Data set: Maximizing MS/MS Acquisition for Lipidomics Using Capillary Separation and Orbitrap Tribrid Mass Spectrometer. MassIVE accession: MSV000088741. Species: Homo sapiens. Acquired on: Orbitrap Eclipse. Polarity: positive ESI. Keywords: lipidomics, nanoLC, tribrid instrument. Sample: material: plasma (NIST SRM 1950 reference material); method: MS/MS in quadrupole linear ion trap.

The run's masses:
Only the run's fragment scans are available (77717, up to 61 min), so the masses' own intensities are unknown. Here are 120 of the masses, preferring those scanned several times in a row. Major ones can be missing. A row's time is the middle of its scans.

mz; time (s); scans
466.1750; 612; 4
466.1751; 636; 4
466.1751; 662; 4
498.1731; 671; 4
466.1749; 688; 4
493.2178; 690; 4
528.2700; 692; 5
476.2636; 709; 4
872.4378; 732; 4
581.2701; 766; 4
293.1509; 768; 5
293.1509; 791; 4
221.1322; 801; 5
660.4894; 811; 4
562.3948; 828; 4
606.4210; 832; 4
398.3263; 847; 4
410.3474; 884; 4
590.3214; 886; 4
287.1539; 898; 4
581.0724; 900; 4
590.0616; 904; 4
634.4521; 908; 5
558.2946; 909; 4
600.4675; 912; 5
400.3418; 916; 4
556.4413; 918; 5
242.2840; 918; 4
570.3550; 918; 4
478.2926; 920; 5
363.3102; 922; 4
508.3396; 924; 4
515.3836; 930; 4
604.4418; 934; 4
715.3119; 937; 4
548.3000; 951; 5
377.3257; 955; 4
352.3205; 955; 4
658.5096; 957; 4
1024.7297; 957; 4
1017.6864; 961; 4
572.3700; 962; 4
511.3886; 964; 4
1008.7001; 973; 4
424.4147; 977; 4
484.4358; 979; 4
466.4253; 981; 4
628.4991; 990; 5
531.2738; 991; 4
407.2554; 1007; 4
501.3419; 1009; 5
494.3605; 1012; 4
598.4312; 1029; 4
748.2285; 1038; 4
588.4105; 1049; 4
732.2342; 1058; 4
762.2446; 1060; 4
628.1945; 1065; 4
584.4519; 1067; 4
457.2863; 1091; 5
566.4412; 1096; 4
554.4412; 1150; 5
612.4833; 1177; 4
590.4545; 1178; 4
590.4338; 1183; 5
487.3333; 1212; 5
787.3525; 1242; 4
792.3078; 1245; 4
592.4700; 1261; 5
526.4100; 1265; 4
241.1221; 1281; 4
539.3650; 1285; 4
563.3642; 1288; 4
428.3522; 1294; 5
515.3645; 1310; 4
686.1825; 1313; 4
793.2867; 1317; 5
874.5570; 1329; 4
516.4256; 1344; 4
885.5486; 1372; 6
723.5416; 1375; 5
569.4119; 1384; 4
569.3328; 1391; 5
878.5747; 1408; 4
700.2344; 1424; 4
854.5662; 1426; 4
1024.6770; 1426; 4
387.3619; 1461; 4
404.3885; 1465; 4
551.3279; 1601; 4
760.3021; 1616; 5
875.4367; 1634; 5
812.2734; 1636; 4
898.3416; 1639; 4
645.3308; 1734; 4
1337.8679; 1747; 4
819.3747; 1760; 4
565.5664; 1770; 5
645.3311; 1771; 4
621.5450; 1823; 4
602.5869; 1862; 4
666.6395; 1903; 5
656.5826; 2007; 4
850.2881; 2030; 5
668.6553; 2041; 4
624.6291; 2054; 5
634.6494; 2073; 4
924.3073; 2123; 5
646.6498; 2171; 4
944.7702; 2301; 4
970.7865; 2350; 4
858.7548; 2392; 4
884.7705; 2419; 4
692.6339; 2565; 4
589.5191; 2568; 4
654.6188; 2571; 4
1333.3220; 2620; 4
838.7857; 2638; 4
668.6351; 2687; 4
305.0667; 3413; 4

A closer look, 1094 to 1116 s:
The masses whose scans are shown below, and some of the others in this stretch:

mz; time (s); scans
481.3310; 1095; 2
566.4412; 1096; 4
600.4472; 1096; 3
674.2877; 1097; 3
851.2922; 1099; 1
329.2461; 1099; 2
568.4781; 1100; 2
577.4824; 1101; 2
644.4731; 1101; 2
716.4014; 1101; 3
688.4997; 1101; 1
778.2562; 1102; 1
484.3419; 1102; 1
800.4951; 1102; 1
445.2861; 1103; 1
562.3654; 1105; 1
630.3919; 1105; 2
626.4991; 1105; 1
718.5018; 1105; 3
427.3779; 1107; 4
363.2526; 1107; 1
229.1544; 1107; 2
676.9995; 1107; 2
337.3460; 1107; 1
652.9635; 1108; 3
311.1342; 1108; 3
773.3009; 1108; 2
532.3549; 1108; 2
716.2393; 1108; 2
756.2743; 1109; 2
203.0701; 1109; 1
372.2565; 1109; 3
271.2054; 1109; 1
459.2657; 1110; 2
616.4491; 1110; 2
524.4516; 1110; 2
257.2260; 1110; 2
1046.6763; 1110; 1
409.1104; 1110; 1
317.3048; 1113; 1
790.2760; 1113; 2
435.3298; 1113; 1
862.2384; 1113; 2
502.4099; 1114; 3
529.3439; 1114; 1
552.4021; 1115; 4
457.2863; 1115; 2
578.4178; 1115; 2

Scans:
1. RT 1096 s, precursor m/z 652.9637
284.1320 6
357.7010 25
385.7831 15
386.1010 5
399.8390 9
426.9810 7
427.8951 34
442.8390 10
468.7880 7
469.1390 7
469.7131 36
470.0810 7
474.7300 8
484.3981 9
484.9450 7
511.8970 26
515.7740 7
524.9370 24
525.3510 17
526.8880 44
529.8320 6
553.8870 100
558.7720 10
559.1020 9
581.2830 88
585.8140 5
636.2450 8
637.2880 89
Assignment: Likely inorganic or metal-containing ion. Estimated probability 0.65.

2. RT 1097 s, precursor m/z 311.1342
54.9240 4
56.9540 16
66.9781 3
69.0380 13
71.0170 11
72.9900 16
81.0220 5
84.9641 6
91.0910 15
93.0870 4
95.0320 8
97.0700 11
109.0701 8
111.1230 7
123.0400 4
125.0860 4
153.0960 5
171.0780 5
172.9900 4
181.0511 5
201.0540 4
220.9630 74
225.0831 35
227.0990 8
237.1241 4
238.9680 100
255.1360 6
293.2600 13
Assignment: Likely siloxane background ion. This scan alone may not settle the call. Estimated probability 0.93.

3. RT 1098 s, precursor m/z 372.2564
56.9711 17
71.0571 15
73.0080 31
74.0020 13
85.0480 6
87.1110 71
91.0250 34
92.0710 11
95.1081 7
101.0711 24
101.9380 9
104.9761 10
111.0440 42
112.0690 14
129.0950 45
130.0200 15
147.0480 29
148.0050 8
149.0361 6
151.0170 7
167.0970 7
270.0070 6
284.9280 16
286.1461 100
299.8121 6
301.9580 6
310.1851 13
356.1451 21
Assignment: Formula: undetermined. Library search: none.

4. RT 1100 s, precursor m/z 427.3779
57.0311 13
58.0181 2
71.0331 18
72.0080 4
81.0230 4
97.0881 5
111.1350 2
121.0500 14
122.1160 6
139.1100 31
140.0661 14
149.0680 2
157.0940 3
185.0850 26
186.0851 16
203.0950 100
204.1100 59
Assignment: Composition C26H51O4+; not identified further. This scan alone may not settle the call. Much of the strong signal is not assigned to this ion.

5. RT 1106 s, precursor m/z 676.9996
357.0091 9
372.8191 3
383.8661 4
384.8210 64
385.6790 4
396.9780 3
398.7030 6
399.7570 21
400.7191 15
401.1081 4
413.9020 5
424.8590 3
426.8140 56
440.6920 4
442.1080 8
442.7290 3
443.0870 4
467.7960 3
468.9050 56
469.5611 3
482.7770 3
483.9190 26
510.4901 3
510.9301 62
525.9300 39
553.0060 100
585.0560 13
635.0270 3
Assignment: Likely inorganic or metal-containing ion. Estimated probability 0.65.

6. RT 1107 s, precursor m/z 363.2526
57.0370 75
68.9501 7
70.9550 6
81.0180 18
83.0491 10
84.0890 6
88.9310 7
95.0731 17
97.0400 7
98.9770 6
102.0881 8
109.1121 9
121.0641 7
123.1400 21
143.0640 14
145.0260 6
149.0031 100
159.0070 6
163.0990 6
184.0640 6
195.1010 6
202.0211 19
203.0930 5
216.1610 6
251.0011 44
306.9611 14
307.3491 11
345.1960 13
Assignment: Best ion formula, uncertain: C22H35O4+. Much of the strong signal is not assigned to this ion.

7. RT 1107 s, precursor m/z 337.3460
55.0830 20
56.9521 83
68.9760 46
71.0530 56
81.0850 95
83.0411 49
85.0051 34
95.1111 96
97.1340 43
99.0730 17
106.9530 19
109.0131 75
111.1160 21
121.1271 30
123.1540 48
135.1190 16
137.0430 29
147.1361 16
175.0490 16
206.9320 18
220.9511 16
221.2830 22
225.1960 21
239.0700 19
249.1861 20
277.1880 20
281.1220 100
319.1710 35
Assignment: Formula: undetermined. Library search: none.

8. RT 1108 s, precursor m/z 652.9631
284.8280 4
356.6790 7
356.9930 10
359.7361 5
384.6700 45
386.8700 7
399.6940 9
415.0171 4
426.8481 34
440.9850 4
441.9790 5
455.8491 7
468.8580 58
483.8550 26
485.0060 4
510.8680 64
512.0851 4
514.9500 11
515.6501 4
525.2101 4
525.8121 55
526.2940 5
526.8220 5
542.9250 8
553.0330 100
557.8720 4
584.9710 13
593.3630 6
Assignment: Likely inorganic or metal-containing ion. Estimated probability 0.65.

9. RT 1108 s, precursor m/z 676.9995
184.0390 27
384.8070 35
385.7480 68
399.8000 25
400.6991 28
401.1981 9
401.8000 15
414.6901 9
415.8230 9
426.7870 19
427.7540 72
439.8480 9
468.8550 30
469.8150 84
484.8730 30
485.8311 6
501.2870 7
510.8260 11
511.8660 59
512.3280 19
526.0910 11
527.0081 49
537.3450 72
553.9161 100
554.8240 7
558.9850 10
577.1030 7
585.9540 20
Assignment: Likely inorganic or metal-containing ion. Estimated probability 0.65.

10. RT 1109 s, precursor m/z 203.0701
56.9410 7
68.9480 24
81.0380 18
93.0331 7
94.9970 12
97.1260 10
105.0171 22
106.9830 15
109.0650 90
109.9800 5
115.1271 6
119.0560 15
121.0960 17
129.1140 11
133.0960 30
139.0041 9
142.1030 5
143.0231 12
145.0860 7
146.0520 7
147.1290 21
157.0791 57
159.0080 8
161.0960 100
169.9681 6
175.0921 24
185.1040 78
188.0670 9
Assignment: Formula: undetermined. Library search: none.

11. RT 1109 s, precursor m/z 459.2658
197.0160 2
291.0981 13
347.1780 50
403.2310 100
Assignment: Likely siloxane background ion. This scan alone may not settle the call. Estimated probability 0.93.

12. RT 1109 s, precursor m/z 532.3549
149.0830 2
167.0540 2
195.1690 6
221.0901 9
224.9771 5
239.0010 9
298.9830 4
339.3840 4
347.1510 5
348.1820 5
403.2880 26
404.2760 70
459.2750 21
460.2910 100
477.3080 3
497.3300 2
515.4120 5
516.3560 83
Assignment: Best ion formula, uncertain: C31H51NO4P+. This ion alone may not settle the call.

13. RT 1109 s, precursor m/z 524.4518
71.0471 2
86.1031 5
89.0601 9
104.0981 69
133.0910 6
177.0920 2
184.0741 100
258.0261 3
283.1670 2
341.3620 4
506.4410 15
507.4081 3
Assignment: Mass differences fit H2O to 506.4410. Formula: undetermined. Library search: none.

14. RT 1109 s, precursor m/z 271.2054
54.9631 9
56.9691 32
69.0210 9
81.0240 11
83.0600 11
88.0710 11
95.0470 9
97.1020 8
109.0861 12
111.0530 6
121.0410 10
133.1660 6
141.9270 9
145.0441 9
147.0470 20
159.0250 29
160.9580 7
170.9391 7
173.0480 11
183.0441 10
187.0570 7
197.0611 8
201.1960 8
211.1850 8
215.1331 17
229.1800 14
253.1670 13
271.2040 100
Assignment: Formula: undetermined. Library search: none.

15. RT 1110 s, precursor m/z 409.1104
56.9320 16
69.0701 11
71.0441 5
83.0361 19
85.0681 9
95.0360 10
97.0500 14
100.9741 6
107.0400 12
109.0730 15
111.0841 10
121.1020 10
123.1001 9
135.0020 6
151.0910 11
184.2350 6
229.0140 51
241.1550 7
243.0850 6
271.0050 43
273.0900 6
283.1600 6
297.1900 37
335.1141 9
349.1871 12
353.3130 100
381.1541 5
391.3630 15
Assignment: Formula: undetermined. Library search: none.

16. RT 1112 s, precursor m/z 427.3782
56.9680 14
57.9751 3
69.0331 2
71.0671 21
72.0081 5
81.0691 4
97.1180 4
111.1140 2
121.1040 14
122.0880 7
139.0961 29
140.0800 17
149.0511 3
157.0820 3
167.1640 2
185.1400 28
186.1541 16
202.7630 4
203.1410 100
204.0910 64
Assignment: Composition C26H51O4+; not identified further. This scan alone may not settle the call. Much of the strong signal is not assigned to this ion.

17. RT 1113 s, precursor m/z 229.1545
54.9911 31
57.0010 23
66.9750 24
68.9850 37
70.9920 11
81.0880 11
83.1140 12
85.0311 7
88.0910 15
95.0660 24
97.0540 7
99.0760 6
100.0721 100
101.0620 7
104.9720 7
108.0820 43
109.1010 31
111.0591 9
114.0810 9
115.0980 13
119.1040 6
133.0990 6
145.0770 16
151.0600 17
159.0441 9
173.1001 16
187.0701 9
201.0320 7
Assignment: Best ion formula, uncertain: C11H21N2O3+. This scan alone may not settle the call. Much of the strong signal is not assigned to this ion.

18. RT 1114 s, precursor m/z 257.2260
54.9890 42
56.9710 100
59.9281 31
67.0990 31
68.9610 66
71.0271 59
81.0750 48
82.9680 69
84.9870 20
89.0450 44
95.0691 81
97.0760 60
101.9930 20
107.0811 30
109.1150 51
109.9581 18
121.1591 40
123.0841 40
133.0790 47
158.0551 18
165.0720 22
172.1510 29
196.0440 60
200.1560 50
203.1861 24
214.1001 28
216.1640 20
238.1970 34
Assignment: Formula: undetermined. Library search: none.

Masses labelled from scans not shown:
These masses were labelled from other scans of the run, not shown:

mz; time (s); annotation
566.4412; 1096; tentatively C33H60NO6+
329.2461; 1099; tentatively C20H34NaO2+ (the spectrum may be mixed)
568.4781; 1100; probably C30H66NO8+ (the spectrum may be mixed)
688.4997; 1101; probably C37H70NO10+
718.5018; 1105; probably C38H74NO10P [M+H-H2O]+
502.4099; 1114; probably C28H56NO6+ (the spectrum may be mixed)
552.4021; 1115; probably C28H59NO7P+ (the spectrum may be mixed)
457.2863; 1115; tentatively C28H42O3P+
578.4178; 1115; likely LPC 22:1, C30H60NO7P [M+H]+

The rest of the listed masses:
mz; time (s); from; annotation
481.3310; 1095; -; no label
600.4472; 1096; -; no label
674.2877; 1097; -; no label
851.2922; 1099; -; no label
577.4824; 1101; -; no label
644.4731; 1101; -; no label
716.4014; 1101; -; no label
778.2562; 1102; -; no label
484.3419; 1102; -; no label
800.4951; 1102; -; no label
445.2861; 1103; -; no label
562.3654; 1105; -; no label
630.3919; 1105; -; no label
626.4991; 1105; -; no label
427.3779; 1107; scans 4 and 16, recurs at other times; probably C26H51O4+ (the spectrum may be mixed) (perhaps background, or a peak's tail)
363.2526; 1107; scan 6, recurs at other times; tentatively C22H35O4+ (the spectrum may be mixed) (perhaps background, or a peak's tail)
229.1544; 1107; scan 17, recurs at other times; tentatively C11H21N2O3+ (the spectrum may be mixed) (perhaps background, or a peak's tail)
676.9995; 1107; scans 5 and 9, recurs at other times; probably an inorganic or metal-containing ion (perhaps background, or a peak's tail)
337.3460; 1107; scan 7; no label
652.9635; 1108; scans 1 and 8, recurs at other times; probably an inorganic or metal-containing ion (perhaps background, or a peak's tail)
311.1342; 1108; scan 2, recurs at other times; probably a siloxane background ion (perhaps background, or a peak's tail)
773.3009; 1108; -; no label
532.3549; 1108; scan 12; tentatively C31H51NO4P+
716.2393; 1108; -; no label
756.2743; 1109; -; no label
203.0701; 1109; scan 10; no label
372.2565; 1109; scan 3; no label
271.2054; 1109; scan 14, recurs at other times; no label (perhaps background, or a peak's tail)
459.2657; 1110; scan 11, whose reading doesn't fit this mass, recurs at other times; no label (perhaps background, or a peak's tail)
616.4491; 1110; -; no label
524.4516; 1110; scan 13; no label
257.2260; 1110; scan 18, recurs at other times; no label (perhaps background, or a peak's tail)
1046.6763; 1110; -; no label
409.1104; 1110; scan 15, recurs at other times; no label (perhaps background, or a peak's tail)
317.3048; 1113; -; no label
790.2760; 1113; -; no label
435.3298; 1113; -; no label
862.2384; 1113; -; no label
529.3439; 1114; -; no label